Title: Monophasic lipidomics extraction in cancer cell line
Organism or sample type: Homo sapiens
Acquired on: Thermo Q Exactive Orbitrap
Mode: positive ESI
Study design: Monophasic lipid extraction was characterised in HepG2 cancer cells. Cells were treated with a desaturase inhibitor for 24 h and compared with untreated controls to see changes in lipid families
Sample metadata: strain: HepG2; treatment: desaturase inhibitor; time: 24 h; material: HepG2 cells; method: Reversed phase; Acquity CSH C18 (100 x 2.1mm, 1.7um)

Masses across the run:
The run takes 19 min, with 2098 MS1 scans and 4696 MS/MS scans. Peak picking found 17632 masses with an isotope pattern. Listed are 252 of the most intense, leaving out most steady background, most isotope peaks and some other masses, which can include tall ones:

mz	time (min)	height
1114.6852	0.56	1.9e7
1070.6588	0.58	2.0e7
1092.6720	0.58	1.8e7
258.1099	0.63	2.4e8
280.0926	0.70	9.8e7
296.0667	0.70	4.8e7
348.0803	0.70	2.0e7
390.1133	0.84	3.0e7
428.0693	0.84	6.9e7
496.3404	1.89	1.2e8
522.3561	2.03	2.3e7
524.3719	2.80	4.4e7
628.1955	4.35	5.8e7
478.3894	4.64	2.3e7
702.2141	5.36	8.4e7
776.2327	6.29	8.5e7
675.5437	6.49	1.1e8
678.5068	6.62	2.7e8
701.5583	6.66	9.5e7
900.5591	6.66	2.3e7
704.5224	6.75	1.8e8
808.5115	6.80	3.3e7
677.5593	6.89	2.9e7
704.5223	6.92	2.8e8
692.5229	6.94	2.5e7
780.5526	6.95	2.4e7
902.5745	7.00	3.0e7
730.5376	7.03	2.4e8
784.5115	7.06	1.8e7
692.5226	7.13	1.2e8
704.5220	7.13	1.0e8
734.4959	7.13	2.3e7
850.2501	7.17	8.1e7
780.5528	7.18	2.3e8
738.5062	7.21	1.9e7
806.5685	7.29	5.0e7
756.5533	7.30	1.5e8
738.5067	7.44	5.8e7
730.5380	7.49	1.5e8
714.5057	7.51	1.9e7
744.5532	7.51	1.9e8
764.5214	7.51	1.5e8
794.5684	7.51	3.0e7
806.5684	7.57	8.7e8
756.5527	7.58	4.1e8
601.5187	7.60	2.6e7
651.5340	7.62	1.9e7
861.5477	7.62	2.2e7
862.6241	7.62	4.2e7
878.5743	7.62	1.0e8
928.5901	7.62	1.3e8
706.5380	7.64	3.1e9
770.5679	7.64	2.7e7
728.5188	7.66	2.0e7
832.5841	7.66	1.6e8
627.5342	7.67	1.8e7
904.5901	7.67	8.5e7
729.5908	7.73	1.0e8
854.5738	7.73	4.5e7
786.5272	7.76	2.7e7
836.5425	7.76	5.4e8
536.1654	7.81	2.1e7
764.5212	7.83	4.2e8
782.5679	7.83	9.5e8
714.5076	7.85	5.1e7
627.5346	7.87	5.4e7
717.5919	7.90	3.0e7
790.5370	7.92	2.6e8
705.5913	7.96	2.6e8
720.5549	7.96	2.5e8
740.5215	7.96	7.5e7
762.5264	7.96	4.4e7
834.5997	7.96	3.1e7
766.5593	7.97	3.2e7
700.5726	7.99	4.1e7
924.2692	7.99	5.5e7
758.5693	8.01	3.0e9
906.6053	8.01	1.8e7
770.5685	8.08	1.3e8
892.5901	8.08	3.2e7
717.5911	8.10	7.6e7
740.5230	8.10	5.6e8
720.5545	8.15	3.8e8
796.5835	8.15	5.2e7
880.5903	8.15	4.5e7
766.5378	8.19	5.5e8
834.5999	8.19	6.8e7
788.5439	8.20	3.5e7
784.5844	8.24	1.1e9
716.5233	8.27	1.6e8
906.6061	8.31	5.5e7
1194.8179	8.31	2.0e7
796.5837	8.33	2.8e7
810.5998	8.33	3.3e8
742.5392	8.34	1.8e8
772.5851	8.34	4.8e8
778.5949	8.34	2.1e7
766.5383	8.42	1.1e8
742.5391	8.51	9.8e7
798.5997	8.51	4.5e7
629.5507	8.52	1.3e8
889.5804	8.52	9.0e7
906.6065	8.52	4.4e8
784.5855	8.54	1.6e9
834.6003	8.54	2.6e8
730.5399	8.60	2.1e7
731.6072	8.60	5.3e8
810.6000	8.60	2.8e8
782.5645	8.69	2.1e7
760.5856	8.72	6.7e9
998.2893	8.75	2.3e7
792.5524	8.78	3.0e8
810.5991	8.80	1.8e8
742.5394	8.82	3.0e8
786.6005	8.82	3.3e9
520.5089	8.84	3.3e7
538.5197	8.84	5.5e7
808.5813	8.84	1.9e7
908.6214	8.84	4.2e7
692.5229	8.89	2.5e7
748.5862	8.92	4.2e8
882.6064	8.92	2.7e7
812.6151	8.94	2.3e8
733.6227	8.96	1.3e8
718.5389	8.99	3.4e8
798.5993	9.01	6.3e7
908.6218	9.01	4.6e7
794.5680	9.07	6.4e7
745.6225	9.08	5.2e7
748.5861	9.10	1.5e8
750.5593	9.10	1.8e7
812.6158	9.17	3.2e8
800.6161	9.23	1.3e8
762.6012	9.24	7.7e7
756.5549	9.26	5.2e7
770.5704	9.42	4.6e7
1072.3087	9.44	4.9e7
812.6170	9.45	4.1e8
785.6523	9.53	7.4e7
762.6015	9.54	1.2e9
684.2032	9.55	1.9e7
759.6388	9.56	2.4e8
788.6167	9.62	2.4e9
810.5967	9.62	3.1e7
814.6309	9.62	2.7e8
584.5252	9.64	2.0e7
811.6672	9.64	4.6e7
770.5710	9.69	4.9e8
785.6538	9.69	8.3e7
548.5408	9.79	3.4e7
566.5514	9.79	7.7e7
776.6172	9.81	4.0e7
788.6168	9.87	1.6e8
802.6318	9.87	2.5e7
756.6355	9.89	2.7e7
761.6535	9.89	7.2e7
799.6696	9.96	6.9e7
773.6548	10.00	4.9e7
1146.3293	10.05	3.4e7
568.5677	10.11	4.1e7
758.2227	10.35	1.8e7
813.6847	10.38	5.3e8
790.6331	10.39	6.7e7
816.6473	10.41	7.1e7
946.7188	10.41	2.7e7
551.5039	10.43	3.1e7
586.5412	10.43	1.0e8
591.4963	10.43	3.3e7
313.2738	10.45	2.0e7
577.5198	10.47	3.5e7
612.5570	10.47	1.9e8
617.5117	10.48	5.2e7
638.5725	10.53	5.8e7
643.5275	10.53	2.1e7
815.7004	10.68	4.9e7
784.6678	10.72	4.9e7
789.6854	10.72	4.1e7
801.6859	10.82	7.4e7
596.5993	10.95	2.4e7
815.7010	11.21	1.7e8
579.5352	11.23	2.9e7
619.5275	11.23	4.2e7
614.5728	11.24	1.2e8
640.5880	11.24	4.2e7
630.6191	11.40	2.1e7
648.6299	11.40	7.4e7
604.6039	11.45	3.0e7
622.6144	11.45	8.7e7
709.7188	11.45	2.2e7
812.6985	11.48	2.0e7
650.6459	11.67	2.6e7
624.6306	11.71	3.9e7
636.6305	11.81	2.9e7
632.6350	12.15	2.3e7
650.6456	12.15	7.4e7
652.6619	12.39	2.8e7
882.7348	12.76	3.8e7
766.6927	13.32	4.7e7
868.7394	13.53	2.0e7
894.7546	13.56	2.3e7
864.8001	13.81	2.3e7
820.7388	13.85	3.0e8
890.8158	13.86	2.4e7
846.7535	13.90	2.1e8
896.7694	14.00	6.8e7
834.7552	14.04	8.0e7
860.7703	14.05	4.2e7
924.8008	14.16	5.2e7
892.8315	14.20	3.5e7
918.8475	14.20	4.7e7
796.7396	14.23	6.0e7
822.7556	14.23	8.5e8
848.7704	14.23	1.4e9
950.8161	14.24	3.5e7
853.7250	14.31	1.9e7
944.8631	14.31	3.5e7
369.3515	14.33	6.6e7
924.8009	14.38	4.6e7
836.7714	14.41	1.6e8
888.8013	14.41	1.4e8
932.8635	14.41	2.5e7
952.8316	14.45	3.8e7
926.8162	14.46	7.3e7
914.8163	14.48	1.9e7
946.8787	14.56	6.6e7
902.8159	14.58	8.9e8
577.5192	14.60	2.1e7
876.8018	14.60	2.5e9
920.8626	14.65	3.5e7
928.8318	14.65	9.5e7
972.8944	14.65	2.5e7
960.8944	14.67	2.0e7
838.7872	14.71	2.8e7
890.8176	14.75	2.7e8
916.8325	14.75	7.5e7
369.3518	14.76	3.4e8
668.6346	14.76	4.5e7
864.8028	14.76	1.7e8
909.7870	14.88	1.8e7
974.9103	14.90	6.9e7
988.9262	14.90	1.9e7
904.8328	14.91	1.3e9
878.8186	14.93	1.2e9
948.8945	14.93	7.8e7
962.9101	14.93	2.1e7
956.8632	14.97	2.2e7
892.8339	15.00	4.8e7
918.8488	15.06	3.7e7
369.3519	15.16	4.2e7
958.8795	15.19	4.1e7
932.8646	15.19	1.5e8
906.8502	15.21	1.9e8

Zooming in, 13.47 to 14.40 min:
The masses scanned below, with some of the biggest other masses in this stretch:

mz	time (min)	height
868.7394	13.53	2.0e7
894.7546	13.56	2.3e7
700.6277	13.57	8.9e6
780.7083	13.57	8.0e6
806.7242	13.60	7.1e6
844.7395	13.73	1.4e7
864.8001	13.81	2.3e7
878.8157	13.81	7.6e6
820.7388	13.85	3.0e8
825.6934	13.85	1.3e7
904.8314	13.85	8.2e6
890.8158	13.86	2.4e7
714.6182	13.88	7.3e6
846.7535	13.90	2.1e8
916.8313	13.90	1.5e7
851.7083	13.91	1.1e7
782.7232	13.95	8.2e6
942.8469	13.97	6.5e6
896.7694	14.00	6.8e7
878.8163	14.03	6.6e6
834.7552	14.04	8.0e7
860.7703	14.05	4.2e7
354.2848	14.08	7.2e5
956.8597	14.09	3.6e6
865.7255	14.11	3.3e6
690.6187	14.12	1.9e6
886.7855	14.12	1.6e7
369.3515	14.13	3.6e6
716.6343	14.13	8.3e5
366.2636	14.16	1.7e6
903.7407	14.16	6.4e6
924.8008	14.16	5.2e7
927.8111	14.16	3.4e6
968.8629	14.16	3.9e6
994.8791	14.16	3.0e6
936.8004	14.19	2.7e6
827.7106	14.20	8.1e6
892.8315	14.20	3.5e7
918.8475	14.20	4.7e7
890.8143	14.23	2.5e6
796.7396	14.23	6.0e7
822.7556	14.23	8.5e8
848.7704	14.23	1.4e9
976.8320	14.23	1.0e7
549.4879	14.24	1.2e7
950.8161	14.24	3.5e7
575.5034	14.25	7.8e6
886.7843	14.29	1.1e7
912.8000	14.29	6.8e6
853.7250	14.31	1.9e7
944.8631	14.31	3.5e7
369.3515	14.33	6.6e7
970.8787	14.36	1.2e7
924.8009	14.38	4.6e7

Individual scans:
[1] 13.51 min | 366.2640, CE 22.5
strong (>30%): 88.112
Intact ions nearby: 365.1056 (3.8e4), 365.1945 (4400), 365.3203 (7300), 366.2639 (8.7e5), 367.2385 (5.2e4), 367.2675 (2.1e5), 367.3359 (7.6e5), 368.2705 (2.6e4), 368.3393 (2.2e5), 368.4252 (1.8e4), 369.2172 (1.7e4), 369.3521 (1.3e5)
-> Best ion formula, uncertain: C21H36NO4+.
Chance of each structure for C21H32O4 [M+NH4]+:
  CC(=O)C1(O)CCC2C3CCC4CC(O)CCC4(C)C3C(=O)CC21C (0.14)
  not listed (0.86)
Peak assignments:
  88.112: C5H14N+

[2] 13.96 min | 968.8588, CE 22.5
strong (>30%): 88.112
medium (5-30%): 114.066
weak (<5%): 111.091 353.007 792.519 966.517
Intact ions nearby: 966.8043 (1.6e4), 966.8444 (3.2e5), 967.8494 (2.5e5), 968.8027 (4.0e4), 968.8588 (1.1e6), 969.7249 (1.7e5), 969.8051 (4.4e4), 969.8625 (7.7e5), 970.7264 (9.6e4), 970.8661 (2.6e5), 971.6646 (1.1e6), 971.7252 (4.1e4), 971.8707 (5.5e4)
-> Best ion formula, uncertain: C62H112NO6+. The selected precursor is its M+2 isotope peak.

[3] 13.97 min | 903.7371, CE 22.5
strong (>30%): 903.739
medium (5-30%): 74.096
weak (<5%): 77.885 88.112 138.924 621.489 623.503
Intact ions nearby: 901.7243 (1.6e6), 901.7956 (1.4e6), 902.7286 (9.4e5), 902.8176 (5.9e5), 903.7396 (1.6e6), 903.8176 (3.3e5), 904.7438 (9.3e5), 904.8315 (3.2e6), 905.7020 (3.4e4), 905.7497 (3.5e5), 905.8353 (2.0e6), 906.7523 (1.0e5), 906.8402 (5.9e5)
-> Ion formula C57H100NaO6+; adduct and structure open. A better scan would help confirm this.

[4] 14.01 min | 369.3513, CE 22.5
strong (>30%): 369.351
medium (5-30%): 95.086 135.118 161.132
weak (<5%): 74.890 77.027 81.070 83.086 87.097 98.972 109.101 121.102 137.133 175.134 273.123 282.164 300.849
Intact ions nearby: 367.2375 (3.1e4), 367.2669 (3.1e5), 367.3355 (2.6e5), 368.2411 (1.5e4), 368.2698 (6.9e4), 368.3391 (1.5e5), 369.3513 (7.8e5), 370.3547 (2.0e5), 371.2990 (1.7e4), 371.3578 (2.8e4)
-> Best ion formula, uncertain: C27H45+. A better scan would help confirm this.
Chance of each structure:
  CC(C)=CCCC(C)C1CCC2C3CC=C4CCCCC4(C)C3CCC12C as [M+H]+ (0.07)
  Cholesterol, CC(C)CCCC(C)C1CCC2C3CC=C4CC(O)CCC4(C)C3CCC12C as [M+H-H2O]+ (0.04)
  C=C(CCCC(C)C)C1CCC2C3CC=C4CCCCC4(C)C3CCC12C as [M+H]+ (0.03)
  not listed (0.86)
Peak assignments:
  81.070: C6H9+
  83.086: C6H11+
  95.086: C7H11+
  109.101: C8H13+
  135.118: C10H15+
  137.133: C10H17+
  161.132: C12H17+
  369.351: C27H45+ precursor

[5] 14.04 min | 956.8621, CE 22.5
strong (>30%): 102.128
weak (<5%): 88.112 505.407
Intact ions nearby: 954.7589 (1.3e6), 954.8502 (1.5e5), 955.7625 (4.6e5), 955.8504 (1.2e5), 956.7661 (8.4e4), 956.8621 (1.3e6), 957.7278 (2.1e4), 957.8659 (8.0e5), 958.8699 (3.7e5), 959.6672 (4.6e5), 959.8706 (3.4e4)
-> Best ion formula, uncertain: C61H114NO6+.

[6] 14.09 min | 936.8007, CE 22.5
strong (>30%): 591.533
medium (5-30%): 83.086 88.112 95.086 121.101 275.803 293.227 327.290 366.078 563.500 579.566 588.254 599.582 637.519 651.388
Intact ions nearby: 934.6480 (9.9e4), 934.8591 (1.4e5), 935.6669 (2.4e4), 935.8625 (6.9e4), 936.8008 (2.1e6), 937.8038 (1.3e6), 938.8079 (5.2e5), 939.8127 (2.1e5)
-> Best ion formula, uncertain: C60H106NO6+.
Peak assignments:
  83.086: C6H11+
  95.086: C7H11+
  121.101: C9H13+
  293.227: C22H29+
  327.290: C20H39O3+
  563.500: C36H67O4+
  591.533: C38H71O4+
  637.519: C42H69O4+

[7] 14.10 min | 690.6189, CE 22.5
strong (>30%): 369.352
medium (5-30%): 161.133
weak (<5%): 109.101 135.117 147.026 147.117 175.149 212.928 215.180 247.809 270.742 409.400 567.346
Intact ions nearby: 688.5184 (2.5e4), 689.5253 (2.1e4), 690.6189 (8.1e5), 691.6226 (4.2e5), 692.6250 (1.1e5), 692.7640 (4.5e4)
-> cholesteryl ester; CE 20:4; C47H76O2; [M+NH4]+.
Peak assignments:
  135.117: C10H15+
  147.117: C11H15+
  161.133: C12H17+
  369.352: C27H45+

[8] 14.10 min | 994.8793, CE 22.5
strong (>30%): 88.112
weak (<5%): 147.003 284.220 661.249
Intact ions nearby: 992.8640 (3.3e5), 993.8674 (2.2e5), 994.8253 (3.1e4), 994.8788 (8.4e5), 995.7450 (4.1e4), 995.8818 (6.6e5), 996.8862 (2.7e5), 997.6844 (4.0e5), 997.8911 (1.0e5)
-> Best ion formula, uncertain: C64H116NO6+.

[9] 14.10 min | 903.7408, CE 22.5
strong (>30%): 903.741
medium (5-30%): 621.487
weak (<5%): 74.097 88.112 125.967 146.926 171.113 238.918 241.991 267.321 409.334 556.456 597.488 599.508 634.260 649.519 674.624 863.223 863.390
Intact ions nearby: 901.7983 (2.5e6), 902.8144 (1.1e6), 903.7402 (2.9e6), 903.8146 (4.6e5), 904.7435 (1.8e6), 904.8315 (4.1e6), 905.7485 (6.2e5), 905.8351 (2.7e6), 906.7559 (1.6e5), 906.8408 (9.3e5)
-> Ion formula C57H100NaO6+; adduct and structure open. A better scan would help confirm this.

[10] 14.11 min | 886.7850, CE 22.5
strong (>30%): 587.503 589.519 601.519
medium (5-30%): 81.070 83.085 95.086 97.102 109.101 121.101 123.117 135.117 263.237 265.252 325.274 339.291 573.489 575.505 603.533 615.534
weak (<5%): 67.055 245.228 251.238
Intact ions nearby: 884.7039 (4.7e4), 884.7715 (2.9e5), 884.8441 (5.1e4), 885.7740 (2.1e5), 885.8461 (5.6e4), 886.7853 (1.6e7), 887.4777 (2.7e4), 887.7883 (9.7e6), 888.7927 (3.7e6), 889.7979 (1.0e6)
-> triacylglycerol; TG 53:4; C56H100O6; [M+NH4]+.
Peak assignments:
  67.055: C5H7+
  81.070: C6H9+
  83.085: C6H11+
  95.086: C7H11+
  97.102: C7H13+
  109.101: C8H13+
  121.101: C9H13+
  123.117: C9H15+
  135.117: C10H15+
  245.228: C18H29+
  251.238: C17H31O+
  263.237: C18H31O+
  265.252: C18H33O+
  325.274: C20H37O3+
  339.291: C21H39O3+
  573.489: C37H65O4+
  575.505: C37H67O4+
  587.503: C38H67O4+
  589.519: C38H69O4+
  601.519: C39H69O4+
  603.533: C39H71O4+
  615.534: C40H71O4+

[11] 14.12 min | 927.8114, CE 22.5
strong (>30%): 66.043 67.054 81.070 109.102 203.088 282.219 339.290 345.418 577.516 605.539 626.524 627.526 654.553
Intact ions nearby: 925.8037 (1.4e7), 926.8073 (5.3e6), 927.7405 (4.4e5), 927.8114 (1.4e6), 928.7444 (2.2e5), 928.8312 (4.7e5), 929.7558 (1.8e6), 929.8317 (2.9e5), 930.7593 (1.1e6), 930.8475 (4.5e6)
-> Ion formula C58H107N2O6+; adduct and structure open. Another ion of the same compound would help confirm this.
Peak assignments:
  67.054: C5H7+
  81.070: C6H9+
  109.102: C8H13+
  339.290: C21H39O3+
  605.539: C38H71NO4+•
  627.526: C40H69NO4+•

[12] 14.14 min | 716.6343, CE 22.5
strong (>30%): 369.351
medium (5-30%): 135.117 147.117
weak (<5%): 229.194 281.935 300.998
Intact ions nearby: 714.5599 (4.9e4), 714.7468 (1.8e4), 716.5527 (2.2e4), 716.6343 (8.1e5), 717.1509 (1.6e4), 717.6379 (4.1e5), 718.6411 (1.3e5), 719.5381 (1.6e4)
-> CE 22:5, C49H78O2, [M+NH4]+; cholesteryl ester by its class-specific fragments. The chain is known only by its carbons and double bonds.
Peak assignments:
  135.117: C10H15+
  147.117: C11H15+
  229.194: C17H25+
  369.351: C27H45+

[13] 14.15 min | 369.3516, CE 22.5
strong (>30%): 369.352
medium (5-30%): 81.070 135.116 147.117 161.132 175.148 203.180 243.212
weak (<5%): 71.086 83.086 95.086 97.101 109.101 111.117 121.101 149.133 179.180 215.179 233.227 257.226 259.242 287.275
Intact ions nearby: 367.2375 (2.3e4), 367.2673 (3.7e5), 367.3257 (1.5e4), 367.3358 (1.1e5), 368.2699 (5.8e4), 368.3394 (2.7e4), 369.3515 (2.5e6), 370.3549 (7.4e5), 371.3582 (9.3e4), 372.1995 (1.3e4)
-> Ion formula C27H45+; adduct and structure open. Likely class: Steroids and steroid derivatives.
Peak assignments:
  71.086: C5H11+
  81.070: C6H9+
  83.086: C6H11+
  95.086: C7H11+
  97.101: C7H13+
  109.101: C8H13+
  111.117: C8H15+
  121.101: C9H13+
  135.116: C10H15+
  147.117: C11H15+
  149.133: C11H17+
  161.132: C12H17+
  175.148: C13H19+ loss of C14H26
  179.180: C13H23+ loss of C14H22
  203.180: C15H23+ loss of C12H22
  215.179: C16H23+ loss of C11H22
  233.227: C17H29+ loss of C10H16
  243.212: C18H27+ loss of C9H18
  257.226: C19H29+ loss of C8H16
  259.242: C19H31+ loss of C8H14
  287.275: C21H35+ loss of C6H10
  369.352: C27H45+ precursor

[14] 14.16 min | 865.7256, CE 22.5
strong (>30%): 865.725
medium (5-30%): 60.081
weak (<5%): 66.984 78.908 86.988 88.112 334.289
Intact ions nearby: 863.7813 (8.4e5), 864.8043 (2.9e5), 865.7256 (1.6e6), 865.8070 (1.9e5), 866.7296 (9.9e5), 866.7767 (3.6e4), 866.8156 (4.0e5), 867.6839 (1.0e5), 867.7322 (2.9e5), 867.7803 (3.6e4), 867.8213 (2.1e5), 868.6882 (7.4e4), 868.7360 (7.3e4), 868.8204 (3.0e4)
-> Ion formula C54H98NaO6+; adduct and structure open. Another ion of the same compound would help confirm this.

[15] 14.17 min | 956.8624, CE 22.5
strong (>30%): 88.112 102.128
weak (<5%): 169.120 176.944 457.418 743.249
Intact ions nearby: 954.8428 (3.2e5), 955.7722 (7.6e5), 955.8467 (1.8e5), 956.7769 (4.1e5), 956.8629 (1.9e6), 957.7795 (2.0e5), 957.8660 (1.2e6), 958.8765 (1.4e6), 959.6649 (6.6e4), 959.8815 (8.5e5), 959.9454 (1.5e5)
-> Best ion formula, uncertain: C61H114NO6+.

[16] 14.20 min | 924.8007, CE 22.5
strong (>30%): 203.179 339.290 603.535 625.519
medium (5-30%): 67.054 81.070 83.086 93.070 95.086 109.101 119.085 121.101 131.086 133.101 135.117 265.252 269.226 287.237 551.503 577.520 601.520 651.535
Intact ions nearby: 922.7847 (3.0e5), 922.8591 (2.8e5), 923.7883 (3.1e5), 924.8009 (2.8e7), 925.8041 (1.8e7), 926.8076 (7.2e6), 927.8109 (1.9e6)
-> Level 3: TG 56:6 | C59H102O6 | [M+NH4]+.
Peak assignments:
  67.054: C5H7+
  81.070: C6H9+
  83.086: C6H11+
  93.070: C7H9+
  95.086: C7H11+
  109.101: C8H13+
  119.085: C9H11+
  121.101: C9H13+
  131.086: C10H11+
  133.101: C10H13+
  135.117: C10H15+
  203.179: C15H23+
  265.252: C18H33O+
  269.226: C20H29+
  287.237: C20H31O+
  339.290: C21H39O3+
  551.503: C35H67O4+
  577.520: C37H69O4+
  601.520: C39H69O4+
  603.535: C39H71O4+
  625.519: C41H69O4+
  651.535: C43H71O4+

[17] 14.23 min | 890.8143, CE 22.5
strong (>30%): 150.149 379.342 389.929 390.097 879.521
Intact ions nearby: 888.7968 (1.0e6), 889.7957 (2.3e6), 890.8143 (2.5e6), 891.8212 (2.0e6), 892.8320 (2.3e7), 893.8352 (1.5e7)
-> Best ion formula, uncertain: C56H108NO6+. A better scan would help confirm this. Much of the strong signal is not assigned to this ion.

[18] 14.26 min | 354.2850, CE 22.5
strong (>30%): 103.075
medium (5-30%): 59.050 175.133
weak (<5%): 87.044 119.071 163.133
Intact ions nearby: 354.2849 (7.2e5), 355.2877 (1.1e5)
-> Likely formula C17H36O6 ([M+NH4]+, ion C17H40NO6+). Likely class: Organooxygen compounds.
Chance of each structure for C17H36O6 [M+NH4]+:
  CCCCOCCOCCOCOCCOCCOCCCC (0.24)
  not listed (0.76)
Peak assignments:
  59.050: C3H7O+
  87.044: C4H7O2+
  103.075: C5H11O2+
  119.071: C5H11O3+
  175.133: C9H19O3+

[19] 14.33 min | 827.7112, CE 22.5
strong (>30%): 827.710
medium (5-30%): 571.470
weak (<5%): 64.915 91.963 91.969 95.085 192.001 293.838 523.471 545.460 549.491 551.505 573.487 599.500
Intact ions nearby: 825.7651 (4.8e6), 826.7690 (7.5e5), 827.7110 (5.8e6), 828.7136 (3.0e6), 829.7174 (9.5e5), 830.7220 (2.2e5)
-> Likely formula C51H96O6 ([M+Na]+, ion C51H96NaO6+). Likely class: Glycerolipids.
Peak assignments:
  95.085: C7H11+
  549.491: C35H65O4+
  551.505: C35H67O4+
  571.470: C35H64NaO4+
  599.500: C37H68NaO4+
  827.710: C51H96NaO6+ precursor

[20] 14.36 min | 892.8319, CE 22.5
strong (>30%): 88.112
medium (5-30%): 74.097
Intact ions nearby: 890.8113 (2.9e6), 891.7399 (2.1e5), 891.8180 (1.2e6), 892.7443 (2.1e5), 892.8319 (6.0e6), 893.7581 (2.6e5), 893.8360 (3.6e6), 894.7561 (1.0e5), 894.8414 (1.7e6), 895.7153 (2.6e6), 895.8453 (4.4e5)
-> Best ion formula, uncertain: C56H110NO6+.
Peak assignments:
  74.097: C4H12N+
  88.112: C5H14N+

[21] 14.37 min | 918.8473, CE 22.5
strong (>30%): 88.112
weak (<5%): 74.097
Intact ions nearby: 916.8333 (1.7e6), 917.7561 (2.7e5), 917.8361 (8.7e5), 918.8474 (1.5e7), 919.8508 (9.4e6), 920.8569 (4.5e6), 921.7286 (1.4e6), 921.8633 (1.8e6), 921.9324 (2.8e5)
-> Best ion formula, uncertain: C58H112NO6+.

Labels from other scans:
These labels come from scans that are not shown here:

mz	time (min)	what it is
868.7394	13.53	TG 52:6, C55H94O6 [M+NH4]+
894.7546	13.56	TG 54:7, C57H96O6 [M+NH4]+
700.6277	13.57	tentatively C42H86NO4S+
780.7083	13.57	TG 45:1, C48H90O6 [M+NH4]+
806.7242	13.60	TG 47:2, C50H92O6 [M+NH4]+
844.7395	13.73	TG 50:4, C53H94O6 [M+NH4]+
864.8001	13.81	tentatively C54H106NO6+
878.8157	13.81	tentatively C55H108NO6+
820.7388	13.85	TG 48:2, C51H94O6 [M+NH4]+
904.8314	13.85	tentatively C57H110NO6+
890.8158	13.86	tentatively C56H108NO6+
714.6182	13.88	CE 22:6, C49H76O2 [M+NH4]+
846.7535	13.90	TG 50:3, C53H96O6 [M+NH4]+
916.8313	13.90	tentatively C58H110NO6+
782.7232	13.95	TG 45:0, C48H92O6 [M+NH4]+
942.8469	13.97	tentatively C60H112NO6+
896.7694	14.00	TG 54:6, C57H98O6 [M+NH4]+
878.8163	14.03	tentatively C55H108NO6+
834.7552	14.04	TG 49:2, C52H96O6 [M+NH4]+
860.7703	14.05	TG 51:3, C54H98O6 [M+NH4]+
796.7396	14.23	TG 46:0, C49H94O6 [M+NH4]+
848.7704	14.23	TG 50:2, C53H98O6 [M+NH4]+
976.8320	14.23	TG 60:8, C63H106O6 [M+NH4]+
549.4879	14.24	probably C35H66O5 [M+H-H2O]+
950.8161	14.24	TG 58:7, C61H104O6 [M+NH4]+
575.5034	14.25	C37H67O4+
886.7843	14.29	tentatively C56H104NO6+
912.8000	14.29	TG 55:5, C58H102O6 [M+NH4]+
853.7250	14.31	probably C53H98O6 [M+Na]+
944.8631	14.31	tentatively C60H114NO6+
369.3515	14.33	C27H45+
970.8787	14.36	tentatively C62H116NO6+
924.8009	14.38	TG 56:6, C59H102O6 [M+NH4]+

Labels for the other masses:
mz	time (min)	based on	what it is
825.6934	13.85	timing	probably [M+Na]+ of the molecule that gives 820.7388 (TG 48:2)
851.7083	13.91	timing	probably [M+Na]+ of the molecule that gives 846.7535 (TG 50:3)
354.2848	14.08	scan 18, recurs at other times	probably C17H36O6 [M+NH4]+ (perhaps background, or a peak's tail)
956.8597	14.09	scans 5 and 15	tentatively C61H114NO6+
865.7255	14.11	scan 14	probably C54H98NaO6+
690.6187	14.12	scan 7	CE 20:4, C47H76O2 [M+NH4]+
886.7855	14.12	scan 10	TG 53:4, C56H100O6 [M+NH4]+
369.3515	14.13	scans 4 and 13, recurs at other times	tentatively C27H45+ (perhaps background, or a peak's tail)
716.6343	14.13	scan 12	CE 22:5, C49H78O2 [M+NH4]+
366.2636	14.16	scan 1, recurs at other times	tentatively C21H36NO4+ (perhaps background, or a peak's tail)
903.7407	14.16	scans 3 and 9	probably C57H100NaO6+
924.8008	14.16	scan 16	TG 56:6, C59H102O6 [M+NH4]+
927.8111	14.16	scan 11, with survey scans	probably an isotope peak of 924.8008, and not the ion that its scan alone suggests
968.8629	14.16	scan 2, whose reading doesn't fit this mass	no label
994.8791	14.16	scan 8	tentatively C64H116NO6+
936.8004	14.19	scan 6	tentatively C60H106NO6+
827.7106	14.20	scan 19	probably C51H96O6 [M+Na]+
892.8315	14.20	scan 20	tentatively C56H110NO6+
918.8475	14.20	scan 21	tentatively C58H112NO6+
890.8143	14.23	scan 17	tentatively C56H108NO6+ (the spectrum may be mixed)
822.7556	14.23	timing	probably [M+NH4]+ of the molecule that gives 827.7106 (C51H96O6)

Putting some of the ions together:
- At 13.85 min, 2 masses probably come from one molecule, TG 48:2 (C51H94O6): 820.7388 [M+NH4]+ and 825.6934 [M+Na]+.
- At 13.90 min, 2 masses probably come from one molecule, TG 50:3 (C53H96O6): 846.7535 [M+NH4]+ and 851.7083 [M+Na]+.
- At 14.20 min, 2 masses probably come from one molecule, C51H96O6: 827.7106 [M+Na]+ and 822.7556 [M+NH4]+.